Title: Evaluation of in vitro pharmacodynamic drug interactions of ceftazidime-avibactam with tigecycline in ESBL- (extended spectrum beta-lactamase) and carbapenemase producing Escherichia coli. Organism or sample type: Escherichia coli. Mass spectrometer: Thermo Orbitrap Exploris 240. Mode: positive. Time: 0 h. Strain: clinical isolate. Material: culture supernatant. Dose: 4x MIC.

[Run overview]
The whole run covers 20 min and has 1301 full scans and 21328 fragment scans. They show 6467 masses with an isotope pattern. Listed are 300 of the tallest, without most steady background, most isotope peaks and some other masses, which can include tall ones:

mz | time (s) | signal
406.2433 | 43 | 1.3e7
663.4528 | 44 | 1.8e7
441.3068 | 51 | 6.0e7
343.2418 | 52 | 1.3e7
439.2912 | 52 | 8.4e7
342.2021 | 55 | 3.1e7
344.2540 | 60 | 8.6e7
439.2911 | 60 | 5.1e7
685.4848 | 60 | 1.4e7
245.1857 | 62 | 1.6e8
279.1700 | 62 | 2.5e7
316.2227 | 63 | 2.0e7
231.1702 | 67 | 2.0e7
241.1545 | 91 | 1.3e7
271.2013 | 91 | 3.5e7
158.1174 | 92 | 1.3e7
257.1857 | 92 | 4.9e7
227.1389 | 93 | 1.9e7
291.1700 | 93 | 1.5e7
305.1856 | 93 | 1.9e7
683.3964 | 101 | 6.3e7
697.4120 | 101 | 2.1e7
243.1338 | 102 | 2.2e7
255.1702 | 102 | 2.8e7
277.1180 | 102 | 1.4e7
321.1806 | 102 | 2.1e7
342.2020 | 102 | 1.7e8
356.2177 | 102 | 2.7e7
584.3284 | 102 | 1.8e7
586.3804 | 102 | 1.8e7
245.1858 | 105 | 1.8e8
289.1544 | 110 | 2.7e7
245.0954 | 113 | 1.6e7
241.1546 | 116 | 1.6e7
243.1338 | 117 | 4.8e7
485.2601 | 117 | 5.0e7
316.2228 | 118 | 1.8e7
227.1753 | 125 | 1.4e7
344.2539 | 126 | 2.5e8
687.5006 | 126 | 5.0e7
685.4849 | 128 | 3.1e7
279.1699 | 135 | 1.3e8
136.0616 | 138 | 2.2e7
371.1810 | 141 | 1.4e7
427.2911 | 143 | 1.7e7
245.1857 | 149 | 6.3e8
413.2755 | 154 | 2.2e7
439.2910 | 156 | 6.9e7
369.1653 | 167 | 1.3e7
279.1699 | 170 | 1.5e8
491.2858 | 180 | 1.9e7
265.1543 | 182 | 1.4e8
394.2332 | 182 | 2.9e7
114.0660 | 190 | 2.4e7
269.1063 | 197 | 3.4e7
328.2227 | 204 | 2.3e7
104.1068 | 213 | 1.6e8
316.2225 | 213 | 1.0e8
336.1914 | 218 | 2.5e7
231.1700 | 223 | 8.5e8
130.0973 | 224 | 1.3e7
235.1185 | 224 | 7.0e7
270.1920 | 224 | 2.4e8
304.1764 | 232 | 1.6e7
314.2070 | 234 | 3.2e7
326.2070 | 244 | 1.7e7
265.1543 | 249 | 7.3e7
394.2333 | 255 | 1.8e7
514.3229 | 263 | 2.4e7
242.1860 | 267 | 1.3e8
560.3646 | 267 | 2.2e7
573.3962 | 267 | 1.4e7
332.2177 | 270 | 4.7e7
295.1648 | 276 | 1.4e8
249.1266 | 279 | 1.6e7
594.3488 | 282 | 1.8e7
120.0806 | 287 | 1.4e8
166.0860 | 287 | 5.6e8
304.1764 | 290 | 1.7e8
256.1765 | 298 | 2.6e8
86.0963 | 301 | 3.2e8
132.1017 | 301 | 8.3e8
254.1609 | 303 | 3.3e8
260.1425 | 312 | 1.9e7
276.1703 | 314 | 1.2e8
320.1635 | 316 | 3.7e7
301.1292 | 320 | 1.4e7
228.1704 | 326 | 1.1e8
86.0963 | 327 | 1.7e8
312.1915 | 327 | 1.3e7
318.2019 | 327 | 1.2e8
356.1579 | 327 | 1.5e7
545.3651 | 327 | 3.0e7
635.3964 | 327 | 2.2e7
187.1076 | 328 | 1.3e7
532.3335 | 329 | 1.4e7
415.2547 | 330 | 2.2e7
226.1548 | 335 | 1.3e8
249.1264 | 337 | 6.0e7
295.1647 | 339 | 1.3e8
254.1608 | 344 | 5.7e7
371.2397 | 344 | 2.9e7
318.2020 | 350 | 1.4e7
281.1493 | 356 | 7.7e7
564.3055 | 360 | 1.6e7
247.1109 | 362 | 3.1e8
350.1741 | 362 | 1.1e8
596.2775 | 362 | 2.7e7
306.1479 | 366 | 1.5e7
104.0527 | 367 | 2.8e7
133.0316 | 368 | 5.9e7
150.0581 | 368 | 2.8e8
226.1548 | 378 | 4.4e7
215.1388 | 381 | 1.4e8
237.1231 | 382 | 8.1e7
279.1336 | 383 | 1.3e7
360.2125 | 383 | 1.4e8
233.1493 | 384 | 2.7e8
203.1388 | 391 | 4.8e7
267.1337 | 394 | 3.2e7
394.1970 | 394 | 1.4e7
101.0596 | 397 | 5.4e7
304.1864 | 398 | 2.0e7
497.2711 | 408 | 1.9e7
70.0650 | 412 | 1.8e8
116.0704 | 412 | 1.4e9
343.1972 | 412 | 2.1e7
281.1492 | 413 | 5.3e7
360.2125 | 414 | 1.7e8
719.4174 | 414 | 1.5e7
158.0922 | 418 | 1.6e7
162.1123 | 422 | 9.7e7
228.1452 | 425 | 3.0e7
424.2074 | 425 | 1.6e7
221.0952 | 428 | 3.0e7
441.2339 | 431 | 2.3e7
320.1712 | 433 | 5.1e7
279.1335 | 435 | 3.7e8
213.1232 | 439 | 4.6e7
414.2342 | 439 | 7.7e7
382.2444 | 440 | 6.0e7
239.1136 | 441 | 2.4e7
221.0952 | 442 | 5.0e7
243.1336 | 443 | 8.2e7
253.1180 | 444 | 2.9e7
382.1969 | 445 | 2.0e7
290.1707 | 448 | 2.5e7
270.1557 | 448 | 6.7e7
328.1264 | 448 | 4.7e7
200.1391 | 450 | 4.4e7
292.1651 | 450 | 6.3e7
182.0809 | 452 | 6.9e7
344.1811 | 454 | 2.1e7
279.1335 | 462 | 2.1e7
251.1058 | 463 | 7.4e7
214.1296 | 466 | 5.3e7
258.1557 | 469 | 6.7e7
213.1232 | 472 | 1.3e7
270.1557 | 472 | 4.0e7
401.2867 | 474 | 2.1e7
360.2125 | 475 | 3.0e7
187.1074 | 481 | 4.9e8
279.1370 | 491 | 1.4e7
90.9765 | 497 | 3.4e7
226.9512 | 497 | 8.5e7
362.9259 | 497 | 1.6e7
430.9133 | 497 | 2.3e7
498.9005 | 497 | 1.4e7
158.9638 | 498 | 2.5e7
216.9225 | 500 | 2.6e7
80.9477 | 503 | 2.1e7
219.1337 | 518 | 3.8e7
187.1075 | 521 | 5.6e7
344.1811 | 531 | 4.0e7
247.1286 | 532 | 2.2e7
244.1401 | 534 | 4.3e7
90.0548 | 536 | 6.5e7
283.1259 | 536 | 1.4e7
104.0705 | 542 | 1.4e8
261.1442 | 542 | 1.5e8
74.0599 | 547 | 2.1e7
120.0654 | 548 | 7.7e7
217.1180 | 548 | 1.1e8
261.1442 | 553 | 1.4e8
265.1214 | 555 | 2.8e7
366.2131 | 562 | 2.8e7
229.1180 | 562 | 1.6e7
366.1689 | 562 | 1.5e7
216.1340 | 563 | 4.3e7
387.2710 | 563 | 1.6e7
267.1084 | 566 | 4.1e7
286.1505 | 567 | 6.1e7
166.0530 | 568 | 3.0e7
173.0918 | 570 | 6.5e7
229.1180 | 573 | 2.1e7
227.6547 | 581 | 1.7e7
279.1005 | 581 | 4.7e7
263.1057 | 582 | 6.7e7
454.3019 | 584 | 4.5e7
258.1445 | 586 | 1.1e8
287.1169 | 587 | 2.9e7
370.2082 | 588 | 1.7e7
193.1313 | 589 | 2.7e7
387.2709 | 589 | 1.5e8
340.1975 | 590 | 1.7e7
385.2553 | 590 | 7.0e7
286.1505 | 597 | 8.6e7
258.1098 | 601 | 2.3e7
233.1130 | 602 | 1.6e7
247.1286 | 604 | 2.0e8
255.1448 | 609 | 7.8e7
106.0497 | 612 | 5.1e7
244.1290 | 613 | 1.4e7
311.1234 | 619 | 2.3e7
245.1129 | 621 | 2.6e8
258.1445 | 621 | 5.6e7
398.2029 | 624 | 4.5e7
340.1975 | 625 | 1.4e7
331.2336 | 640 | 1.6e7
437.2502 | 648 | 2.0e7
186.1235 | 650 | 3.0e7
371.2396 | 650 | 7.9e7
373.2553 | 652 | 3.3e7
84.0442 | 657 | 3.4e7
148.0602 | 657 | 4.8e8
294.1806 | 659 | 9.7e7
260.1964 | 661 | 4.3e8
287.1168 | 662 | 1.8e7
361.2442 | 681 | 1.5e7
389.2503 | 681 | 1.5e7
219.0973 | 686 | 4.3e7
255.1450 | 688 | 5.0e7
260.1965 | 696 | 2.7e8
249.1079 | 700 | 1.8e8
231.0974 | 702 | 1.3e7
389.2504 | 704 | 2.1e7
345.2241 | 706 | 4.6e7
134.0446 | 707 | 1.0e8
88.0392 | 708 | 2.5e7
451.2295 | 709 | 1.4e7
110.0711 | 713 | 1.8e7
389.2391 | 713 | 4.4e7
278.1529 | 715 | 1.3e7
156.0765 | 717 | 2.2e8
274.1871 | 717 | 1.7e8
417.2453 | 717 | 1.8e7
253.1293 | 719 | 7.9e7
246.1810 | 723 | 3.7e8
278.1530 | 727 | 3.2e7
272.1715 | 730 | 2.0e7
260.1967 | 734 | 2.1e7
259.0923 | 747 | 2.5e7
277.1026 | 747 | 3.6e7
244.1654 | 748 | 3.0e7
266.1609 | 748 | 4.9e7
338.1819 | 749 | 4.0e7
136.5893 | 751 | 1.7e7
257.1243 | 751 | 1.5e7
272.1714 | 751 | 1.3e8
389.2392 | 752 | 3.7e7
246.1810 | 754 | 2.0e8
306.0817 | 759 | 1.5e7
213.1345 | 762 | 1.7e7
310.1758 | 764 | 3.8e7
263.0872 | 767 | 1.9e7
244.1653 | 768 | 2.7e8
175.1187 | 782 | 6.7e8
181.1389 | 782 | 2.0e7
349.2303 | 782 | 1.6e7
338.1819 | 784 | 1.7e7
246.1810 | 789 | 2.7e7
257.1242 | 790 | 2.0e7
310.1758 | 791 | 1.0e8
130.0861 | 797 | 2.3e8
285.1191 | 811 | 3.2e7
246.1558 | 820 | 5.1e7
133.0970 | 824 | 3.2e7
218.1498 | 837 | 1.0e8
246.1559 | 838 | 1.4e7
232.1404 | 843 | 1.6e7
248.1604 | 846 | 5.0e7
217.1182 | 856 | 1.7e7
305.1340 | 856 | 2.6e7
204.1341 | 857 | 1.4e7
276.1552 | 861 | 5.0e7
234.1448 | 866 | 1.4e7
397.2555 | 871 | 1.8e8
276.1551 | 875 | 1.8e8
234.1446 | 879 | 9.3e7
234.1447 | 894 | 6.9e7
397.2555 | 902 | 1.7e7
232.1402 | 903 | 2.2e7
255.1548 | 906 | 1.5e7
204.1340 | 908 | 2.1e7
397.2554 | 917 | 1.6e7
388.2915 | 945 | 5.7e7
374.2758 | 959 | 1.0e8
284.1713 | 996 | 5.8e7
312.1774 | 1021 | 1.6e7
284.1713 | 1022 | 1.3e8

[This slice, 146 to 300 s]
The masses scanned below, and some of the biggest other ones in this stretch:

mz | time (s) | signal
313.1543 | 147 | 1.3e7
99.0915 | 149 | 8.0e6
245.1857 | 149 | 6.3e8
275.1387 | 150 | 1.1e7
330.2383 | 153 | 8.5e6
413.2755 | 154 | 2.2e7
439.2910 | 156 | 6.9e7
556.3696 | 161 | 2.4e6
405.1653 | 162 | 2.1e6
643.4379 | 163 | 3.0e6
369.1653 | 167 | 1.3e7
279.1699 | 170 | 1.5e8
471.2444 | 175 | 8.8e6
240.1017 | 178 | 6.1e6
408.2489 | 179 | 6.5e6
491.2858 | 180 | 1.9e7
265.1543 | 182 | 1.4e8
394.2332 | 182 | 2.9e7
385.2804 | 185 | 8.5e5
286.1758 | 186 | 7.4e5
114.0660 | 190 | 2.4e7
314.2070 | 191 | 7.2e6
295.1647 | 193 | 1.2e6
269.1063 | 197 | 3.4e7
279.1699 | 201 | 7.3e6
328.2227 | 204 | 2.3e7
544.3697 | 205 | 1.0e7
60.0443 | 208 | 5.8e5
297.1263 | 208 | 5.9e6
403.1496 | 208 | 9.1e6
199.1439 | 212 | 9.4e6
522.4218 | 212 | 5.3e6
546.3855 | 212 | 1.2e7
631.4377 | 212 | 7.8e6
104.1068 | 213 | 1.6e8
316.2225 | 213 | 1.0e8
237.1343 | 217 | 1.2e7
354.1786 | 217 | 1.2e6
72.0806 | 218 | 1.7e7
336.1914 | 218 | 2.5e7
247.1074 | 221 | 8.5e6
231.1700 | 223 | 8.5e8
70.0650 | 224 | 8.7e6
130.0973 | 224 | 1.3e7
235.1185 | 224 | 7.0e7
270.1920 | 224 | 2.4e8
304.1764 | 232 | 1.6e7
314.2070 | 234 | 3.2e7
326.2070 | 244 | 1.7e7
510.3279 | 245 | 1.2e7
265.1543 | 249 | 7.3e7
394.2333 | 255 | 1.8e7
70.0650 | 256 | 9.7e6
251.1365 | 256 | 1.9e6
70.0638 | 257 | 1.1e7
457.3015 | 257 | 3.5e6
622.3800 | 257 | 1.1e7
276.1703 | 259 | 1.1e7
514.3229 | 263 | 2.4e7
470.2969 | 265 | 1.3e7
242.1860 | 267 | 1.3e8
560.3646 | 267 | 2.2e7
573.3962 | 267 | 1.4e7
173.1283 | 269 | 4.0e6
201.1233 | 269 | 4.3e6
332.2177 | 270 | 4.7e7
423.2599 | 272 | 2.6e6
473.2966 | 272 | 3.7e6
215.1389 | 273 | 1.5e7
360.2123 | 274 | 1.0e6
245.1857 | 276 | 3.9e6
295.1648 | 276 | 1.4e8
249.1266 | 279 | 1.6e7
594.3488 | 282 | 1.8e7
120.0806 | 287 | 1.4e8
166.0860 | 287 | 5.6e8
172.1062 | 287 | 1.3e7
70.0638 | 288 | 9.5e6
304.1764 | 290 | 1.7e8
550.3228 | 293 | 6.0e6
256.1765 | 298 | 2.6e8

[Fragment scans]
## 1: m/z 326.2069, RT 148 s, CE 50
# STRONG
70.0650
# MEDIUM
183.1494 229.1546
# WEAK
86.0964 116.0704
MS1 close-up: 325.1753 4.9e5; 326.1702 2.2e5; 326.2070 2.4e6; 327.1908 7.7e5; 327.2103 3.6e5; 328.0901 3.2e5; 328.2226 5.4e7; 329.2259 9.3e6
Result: Ion formula C16H28N3O4+; adduct and structure open.
Annotated peaks:
70.0650 C4H8N+
86.0964 C5H12N+
116.0704 C5H10NO2+
183.1494 C10H19N2O+
229.1546 C11H21N2O3+

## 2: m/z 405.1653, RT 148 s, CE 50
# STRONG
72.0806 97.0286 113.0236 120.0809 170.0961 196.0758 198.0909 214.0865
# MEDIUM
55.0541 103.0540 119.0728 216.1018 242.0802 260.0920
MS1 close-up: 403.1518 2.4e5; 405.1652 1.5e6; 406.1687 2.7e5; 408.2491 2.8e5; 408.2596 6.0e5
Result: Likely formula C20H24N2O7 ([M+H]+, ion C20H25N2O7+).
Annotated peaks:
55.0541 C4H7+
72.0806 C4H10N+
97.0286 C5H5O2+
103.0540 C8H7+
113.0236 C5H5O3+
119.0728 C8H9N+•
120.0809 C8H10N+
170.0961 C12H12N+
196.0758 C13H10NO+
198.0909 C13H12NO+
214.0865 C13H12NO2+
216.1018 C13H14NO2+
242.0802 C14H12NO3+
260.0920 C14H14NO4+

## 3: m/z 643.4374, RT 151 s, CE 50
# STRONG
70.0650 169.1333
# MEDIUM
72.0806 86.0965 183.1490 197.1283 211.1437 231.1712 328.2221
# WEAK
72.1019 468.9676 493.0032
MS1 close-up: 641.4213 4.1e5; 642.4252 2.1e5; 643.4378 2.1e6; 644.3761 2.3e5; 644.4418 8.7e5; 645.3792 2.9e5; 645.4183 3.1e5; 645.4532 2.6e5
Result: Tentative composition C31H59N6O8+.
Annotated peaks:
70.0650 C4H8N+
72.0806 C4H10N+
86.0965 C5H12N+
169.1333 C9H17N2O+
183.1490 C10H19N2O+
197.1283 C10H17N2O2+
211.1437 C11H19N2O2+
328.2221 C16H30N3O4+

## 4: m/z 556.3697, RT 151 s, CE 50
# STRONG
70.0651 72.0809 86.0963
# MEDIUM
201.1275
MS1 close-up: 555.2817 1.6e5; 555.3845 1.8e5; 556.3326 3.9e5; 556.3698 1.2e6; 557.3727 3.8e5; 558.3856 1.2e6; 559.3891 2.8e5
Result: Tentative composition C27H50N5O7+. A better scan would help confirm this.
Annotated peaks:
70.0651 C4H8N+
72.0809 C4H10N+
86.0963 C5H12N+
201.1275 C14H17O+

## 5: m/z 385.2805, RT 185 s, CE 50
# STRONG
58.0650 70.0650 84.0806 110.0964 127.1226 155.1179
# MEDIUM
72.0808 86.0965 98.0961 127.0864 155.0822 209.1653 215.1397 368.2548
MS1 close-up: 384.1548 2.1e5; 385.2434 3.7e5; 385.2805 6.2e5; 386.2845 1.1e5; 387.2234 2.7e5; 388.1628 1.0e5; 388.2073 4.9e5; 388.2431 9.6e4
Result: Tentative composition C19H37N4O4+.
Annotated peaks:
58.0650 C3H8N+
70.0650 C4H8N+
72.0808 C4H10N+
84.0806 C5H10N+
86.0965 C5H12N+
98.0961 C6H12N+
110.0964 C7H12N+
127.0864 C6H11N2O+
127.1226 C7H15N2+
155.0822 C7H11N2O2+
155.1179 C8H15N2O+
209.1653 C12H21N2O+
215.1397 C10H19N2O3+
368.2548 C19H34N3O4+

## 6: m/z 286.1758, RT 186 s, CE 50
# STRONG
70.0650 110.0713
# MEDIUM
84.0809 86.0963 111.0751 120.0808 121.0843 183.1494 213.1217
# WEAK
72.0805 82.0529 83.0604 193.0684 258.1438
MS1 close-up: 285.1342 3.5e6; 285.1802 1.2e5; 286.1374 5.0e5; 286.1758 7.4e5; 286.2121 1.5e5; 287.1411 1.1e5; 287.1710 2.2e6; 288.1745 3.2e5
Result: Likely formula C13H23N3O4 ([M+H]+, ion C13H24N3O4+).
Annotated peaks:
70.0650 C4H8N+
72.0805 C4H10N+
83.0604 C4H7N2+
84.0809 C5H10N+
86.0963 C5H12N+
110.0713 C5H8N3+
120.0808 C8H10N+
183.1494 C10H19N2O+
258.1438 C11H20N3O4+

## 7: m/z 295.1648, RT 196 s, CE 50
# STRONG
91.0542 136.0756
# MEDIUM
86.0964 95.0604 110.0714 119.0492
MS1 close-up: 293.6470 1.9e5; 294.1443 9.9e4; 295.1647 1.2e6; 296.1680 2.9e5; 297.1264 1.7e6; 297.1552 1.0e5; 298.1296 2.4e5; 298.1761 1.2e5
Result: Tentative: H-Tyr-Ile-OH (C15H22N2O4, [M+H]+), C(=O)(NC(C(=O)O)C(C)CC)C(N)Cc1ccc(O)cc1, or a close isomer. The spectrum does not separate it from H-Tyr-Leu-OH (CC(C)CC(NC(=O)C(N)Cc1ccc(O)cc1)C(=O)O).
Annotated peaks:
86.0964 C5H12N+
91.0542 C7H7+
119.0492 C8H7O+
136.0756 C8H10NO+

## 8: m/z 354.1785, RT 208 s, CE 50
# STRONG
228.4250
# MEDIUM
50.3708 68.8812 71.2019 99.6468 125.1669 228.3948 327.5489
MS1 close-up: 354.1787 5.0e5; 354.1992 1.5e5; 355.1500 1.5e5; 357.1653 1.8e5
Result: Ion formula C15H29KN3O4+; adduct and structure open. Another ion of the same compound would help confirm this. Much of the strong signal is not assigned to this ion.

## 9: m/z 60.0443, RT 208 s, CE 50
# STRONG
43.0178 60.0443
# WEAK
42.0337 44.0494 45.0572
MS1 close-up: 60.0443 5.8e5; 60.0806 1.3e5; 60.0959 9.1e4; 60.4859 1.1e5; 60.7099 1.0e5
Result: Ion formula C2H6NO+; adduct and structure open. May be an in-source fragment.
Annotated peaks:
42.0337 C2H4N+
43.0178 C2H3O+
60.0443 C2H6NO+ precursor

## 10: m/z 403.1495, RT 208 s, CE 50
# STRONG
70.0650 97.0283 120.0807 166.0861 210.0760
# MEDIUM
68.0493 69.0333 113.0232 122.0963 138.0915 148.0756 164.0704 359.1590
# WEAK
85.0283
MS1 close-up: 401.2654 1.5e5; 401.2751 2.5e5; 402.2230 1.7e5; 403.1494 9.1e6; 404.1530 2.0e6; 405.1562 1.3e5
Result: Tentative composition C20H23N2O7+. Class: Carboxylic acids and derivatives.
Annotated peaks:
68.0493 C4H6N+
69.0333 C4H5O+
70.0650 C4H8N+
97.0283 C5H5O2+
113.0232 C5H5O3+
120.0807 C8H10N+
122.0963 C8H12N+
138.0915 C8H12NO+
148.0756 C9H10NO+
164.0704 C9H10NO2+
166.0861 C9H12NO2+
210.0760 C10H12NO4+
359.1590 C19H23N2O5+

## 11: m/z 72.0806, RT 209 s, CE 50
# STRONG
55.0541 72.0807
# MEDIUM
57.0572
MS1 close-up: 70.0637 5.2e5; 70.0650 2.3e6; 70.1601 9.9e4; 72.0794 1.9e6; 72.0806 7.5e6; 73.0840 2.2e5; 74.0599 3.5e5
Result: Ion formula C4H10N+; adduct and structure open.
Annotated peaks:
55.0541 C4H7+
72.0807 C4H10N+ precursor

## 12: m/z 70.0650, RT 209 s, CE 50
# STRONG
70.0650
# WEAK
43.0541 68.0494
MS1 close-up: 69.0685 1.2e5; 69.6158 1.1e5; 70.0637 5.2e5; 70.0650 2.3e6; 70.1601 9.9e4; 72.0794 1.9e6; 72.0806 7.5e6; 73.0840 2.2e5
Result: Ion formula C4H8N+; adduct and structure open. May be an in-source fragment.
Annotated peaks:
43.0541 C3H7+
70.0650 C4H8N+ precursor

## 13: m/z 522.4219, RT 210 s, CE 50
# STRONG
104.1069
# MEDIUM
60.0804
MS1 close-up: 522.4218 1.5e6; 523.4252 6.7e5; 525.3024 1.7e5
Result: Small ions: 104.1069 C5H14NO+, 60.0804 C3H10N+. Often a marker: 104.1069 (choline); isomers are possible.

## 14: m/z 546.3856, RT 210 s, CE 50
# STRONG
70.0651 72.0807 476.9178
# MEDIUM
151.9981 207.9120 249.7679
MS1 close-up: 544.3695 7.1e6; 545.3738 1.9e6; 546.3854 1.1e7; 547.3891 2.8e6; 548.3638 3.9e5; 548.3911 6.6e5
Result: Small ions: 72.0807 C4H10N+, 70.0651 C4H8N+. Often a marker: 70.0651 (proline immonium); isomers are possible.

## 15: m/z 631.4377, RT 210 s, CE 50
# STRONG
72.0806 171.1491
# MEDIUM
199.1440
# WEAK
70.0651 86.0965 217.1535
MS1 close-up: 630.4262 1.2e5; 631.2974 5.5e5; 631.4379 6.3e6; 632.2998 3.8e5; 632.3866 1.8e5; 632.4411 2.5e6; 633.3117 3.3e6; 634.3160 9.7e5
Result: Tentative composition C30H59N6O8+. Class: Polypeptides.
Annotated peaks:
72.0806 C4H10N+
171.1491 C9H19N2O+
199.1440 C10H19N2O2+

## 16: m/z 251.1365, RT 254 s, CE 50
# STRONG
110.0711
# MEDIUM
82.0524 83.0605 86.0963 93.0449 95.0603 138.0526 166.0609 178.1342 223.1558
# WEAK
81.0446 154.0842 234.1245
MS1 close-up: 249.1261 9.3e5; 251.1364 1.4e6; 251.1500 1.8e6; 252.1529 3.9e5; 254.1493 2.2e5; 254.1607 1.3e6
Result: Ion formula C11H20N2NaO3+; adduct and structure open. Another ion of the same compound would help confirm this.
Annotated peaks:
81.0446 C4H5N2+
83.0605 C4H7N2+
86.0963 C5H12N+
93.0449 C5H5N2+
95.0603 C5H7N2+
138.0526 C5H9NNaO2+

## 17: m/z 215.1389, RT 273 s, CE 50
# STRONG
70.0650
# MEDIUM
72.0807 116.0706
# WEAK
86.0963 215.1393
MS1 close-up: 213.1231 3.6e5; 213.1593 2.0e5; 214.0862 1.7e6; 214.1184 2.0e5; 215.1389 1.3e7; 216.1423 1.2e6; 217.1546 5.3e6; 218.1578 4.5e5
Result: [M+H]+ of H-Pro-Val-OH (C10H18N2O3); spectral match. CC(C)C(NC(=O)C1CCCN1)C(=O)O.
Annotated peaks:
70.0650 C4H8N+ pyrrolinium (proline/pyrrolidine immonium)
72.0807 C4H10N+ valine immonium
86.0963 C5H12N+
116.0706 C5H10NO2+
215.1393 C10H19N2O3+ precursor

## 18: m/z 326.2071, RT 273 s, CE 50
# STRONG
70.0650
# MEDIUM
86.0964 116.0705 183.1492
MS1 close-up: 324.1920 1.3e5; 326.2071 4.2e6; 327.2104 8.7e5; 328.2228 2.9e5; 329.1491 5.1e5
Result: Likely formula C16H27N3O4 ([M+H]+, ion C16H28N3O4+).
Annotated peaks:
70.0650 C4H8N+
86.0964 C5H12N+
116.0705 C5H10NO2+
183.1492 C10H19N2O+
Chance of each structure for C16H27N3O4 [M+H]+:
Pro-Ile-Pro, CCC(C)C(NC(=O)C1CCCN1)C(=O)N1CCCC1C(=O)O: 0.16
Ile-Pro-Pro, CCC(C)C(N)C(=O)N1CCCC1C(=O)N1CCCC1C(=O)O: 0.08
Pro-Leu-Pro, CC(C)CC(NC(=O)C1CCCN1)C(=O)N1CCCC1C(=O)O: 0.07
none of these: 0.69

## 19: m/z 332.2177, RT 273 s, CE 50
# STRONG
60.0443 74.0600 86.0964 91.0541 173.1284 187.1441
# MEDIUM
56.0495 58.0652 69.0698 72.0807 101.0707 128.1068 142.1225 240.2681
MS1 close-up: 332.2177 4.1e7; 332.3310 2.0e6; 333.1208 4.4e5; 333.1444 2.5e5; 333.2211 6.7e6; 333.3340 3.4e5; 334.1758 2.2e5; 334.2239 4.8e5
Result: Likely formula C15H29N3O5 ([M+H]+, ion C15H30N3O5+). Class: Carboxylic acids and derivatives.
Annotated peaks:
56.0495 C3H6N+
58.0652 C3H8N+
60.0443 C2H6NO+
69.0698 C5H9+
72.0807 C4H10N+
74.0600 C3H8NO+
86.0964 C5H12N+
91.0541 C7H7+
101.0707 C4H9N2O+
128.1068 C7H14NO+
142.1225 C8H16NO+
173.1284 C8H17N2O2+
187.1441 C9H19N2O2+

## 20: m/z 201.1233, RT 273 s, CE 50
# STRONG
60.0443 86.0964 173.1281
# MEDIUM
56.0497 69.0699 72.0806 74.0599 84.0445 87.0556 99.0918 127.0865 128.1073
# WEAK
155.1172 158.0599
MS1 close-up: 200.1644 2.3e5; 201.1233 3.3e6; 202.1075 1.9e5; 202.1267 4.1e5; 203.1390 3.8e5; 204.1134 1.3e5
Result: Ion formula C9H17N2O3+; adduct and structure open.
Annotated peaks:
56.0497 C3H6N+
60.0443 C2H6NO+
69.0699 C5H9+
72.0806 C4H10N+
74.0599 C3H8NO+
84.0445 C4H6NO+
86.0964 C5H12N+
87.0556 C3H7N2O+
99.0918 C5H11N2+
127.0865 C6H11N2O+
128.1073 C7H14NO+
155.1172 C8H15N2O+
173.1281 C8H17N2O2+

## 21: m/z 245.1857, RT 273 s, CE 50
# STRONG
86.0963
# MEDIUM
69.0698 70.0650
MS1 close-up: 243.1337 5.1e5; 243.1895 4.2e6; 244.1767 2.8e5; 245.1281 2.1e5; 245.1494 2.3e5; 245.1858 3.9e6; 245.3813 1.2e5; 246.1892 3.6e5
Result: Ion formula C12H25N2O3+; adduct and structure open.
Annotated peaks:
69.0698 C5H9+
70.0650 C4H8N+
86.0963 C5H12N+

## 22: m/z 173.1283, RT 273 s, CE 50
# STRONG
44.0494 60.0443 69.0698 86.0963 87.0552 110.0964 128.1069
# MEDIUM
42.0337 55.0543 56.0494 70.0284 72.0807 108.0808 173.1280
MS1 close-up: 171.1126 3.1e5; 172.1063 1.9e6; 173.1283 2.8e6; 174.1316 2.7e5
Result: Ion formula C8H17N2O2+; adduct and structure open.
Annotated peaks:
42.0337 C2H4N+
44.0494 C2H6N+
55.0543 C4H7+
56.0494 C3H6N+
60.0443 C2H6NO+
69.0698 C5H9+
70.0284 C3H4NO+
72.0807 C4H10N+
86.0963 C5H12N+
87.0552 C3H7N2O+
108.0808 C7H10N+
110.0964 C7H12N+
128.1069 C7H14NO+
173.1280 C8H17N2O2+ precursor

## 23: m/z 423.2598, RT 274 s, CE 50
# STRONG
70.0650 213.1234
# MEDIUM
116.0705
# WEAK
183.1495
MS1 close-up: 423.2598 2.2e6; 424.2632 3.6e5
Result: Likely formula C21H34N4O5 ([M+H]+, ion C21H35N4O5+).
Annotated peaks:
70.0650 C4H8N+
116.0705 C5H10NO2+
183.1495 C10H19N2O+
213.1234 C10H17N2O3+
Chance of each structure for C21H34N4O5 [M+H]+:
CC(C)CC(NC(=O)C1CCCN1)C(=O)N1CCCC1C(=O)N1CCCC1C(=O)O (in silico): 0.07
CCC(C)C(NC(=O)C1CCCN1)C(=O)N1CCCC1C(=O)N1CCCC1C(=O)O (in silico): 0.06
none of these: 0.87

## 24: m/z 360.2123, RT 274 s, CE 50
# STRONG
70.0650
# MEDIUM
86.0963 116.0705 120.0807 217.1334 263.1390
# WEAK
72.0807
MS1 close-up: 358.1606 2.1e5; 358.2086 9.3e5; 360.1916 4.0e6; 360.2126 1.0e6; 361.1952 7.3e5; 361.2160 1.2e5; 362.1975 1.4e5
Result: Likely formula C16H29N3O6 ([M+H]+, ion C16H30N3O6+).
Annotated peaks:
70.0650 C4H8N+
86.0963 C5H12N+
116.0705 C5H10NO2+
120.0807 C8H10N+
217.1334 C13H17N2O+
263.1390 C14H19N2O3+

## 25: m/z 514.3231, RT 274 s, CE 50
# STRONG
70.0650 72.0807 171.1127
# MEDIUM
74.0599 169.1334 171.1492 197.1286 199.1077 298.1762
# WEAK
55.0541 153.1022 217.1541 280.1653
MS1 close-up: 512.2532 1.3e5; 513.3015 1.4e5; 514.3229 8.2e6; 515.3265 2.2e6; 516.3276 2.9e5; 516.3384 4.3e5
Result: Likely formula C24H43N5O7 ([M+H]+, ion C24H44N5O7+).
Annotated peaks:
55.0541 C4H7+
70.0650 C4H8N+
72.0807 C4H10N+
74.0599 C3H8NO+
169.1334 C9H17N2O+
171.1127 C8H15N2O2+
171.1492 C9H19N2O+
197.1286 C10H17N2O2+
199.1077 C9H15N2O3+
217.1541 C10H21N2O3+
298.1762 C14H24N3O4+
Chance of each structure for C24H43N5O7 [M+H]+:
CC(C)C(NC(=O)C(NC(=O)C(NC(=O)C1CCCN1C(=O)C(N)C(C)O)C(C)C)C(C)C)C(=O)O (in silico): 0.22
none of these: 0.78

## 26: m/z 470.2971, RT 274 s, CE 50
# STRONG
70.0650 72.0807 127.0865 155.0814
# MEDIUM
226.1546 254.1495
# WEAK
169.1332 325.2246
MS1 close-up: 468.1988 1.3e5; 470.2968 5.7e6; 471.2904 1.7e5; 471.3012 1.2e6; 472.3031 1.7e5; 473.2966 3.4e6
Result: Likely formula C22H39N5O6 ([M+H]+, ion C22H40N5O6+). Class: Polypeptides.
Annotated peaks:
70.0650 C4H8N+
72.0807 C4H10N+
127.0865 C6H11N2O+
155.0814 C7H11N2O2+
169.1332 C9H17N2O+
226.1546 C11H20N3O2+
254.1495 C12H20N3O3+
Chance of each structure for C22H39N5O6 [M+H]+:
CC(C)C(NC(=O)C(NC(=O)C(NC(=O)C1CCCN1C(=O)CN)C(C)C)C(C)C)C(=O)O (in silico): 0.21
none of these: 0.79

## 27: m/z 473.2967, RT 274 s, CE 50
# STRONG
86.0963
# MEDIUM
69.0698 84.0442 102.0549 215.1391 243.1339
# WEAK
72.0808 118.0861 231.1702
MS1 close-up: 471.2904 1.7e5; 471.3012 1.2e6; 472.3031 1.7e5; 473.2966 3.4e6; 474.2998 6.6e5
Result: Ion formula C22H41N4O7+; adduct and structure open.
Annotated peaks:
69.0698 C5H9+
72.0808 C4H10N+
84.0442 C4H6NO+
86.0963 C5H12N+
102.0549 C4H8NO2+
215.1391 C10H19N2O3+
231.1702 C11H23N2O3+
243.1339 C11H19N2O4+

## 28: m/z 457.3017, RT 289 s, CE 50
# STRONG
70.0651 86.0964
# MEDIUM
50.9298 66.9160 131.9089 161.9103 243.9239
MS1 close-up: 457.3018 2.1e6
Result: Tentative composition C22H41N4O6+. A better scan would help confirm this.
Annotated peaks:
70.0651 C4H8N+
86.0964 C5H12N+

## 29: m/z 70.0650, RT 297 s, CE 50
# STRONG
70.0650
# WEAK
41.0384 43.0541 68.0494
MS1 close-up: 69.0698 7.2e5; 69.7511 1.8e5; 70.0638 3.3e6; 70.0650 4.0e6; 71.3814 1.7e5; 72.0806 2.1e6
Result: Ion formula C4H8N+; adduct and structure open.
Annotated peaks:
41.0384 C3H5+
43.0541 C3H7+
70.0650 C4H8N+ precursor

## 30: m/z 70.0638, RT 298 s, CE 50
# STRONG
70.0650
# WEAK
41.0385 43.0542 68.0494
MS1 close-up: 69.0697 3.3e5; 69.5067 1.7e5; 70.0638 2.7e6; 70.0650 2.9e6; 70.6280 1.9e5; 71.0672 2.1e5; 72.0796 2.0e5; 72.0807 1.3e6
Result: Tentative composition C4H8N+.
Annotated peaks:
41.0385 C3H5+
43.0542 C3H7+
70.0650 C4H8N+ precursor

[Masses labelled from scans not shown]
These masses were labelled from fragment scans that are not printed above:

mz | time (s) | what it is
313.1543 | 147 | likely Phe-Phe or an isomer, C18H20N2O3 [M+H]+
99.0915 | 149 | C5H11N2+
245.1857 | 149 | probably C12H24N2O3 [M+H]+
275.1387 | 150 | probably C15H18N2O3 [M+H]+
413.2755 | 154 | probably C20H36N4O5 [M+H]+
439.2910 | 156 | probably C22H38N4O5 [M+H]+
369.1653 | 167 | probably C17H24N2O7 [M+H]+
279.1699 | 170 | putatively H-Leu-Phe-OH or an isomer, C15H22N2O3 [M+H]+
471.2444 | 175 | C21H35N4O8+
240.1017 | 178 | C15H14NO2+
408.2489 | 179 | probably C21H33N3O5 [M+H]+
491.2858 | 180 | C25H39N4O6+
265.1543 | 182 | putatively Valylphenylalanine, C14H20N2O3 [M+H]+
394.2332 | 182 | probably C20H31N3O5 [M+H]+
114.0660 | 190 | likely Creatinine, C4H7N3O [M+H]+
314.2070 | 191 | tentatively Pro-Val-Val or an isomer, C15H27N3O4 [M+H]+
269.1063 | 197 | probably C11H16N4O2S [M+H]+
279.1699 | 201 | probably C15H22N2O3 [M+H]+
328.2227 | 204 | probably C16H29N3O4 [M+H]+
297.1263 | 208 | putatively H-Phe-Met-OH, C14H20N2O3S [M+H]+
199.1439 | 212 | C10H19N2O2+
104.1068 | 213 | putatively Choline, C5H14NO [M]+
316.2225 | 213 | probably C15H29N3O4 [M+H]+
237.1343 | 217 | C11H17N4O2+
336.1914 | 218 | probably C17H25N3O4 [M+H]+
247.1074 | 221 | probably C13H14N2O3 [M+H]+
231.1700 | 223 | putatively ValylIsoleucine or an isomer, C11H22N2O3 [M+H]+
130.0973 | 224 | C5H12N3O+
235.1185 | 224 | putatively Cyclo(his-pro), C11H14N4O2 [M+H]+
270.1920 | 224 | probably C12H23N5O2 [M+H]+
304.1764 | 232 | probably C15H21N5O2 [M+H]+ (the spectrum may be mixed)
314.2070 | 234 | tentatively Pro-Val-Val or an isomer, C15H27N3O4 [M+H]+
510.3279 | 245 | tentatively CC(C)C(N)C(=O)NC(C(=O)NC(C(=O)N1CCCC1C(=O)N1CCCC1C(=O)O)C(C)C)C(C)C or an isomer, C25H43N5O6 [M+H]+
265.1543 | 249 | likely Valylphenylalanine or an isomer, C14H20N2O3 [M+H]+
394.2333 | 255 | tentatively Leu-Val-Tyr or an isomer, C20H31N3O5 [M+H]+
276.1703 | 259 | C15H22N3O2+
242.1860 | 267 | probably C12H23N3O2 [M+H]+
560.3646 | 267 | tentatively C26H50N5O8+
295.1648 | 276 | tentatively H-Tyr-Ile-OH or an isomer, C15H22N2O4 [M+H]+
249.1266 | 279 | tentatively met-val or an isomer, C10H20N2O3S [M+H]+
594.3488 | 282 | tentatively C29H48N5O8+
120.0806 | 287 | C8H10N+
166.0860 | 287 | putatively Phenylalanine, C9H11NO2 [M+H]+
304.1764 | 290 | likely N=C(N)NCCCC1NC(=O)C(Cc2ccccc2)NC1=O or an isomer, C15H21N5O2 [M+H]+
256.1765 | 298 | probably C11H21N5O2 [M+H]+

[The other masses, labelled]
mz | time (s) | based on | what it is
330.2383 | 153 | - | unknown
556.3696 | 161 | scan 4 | tentatively C27H50N5O7+
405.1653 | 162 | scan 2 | probably C20H24N2O7 [M+H]+
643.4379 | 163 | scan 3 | tentatively C31H59N6O8+
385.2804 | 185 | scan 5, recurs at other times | tentatively C19H37N4O4+ (perhaps background, or a peak's tail)
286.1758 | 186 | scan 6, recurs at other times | probably C13H23N3O4 [M+H]+ (perhaps background, or a peak's tail)
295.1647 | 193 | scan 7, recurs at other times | tentatively H-Tyr-Ile-OH or an isomer, C15H22N2O4 [M+H]+ (perhaps background, or a peak's tail)
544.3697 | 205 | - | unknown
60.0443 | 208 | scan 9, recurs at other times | C2H6NO+ (perhaps background, or a peak's tail)
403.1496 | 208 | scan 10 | tentatively C20H23N2O7+
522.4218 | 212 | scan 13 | unknown
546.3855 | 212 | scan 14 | unknown
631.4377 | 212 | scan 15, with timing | probably [2M+H]+ of the molecule that gives 316.2225 (C15H29N3O4)
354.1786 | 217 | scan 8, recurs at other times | probably C15H29KN3O4+ (the spectrum may be mixed) (perhaps background, or a peak's tail)
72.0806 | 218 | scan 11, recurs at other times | C4H10N+ (perhaps background, or a peak's tail)
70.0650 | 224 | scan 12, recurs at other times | C4H8N+ (perhaps background, or a peak's tail)
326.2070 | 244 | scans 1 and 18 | probably C16H27N3O4 [M+H]+
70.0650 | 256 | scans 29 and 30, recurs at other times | C4H8N+ (perhaps background, or a peak's tail)
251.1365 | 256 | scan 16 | probably C11H20N2NaO3+
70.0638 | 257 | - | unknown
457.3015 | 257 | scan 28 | tentatively C22H41N4O6+
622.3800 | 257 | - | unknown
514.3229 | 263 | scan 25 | probably C24H43N5O7 [M+H]+
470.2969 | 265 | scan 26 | probably C22H39N5O6 [M+H]+
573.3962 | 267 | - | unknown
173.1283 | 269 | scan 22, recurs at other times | C8H17N2O2+ (perhaps background, or a peak's tail)
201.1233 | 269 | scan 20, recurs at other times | C9H17N2O3+ (perhaps background, or a peak's tail)
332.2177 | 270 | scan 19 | probably C15H29N3O5 [M+H]+
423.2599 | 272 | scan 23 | probably C21H34N4O5 [M+H]+
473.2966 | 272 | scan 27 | C22H41N4O7+
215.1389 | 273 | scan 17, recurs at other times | putatively H-Pro-Val-OH, C10H18N2O3 [M+H]+ (perhaps background, or a peak's tail)
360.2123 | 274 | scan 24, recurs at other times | probably C16H29N3O6 [M+H]+ (perhaps background, or a peak's tail)
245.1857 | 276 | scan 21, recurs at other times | C12H25N2O3+ (perhaps background, or a peak's tail)
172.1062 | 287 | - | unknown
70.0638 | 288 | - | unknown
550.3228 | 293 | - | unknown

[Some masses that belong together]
- At 213 s, 2 masses probably come from one molecule, C15H29N3O4: 316.2225 [M+H]+ and 631.4377 [2M+H]+.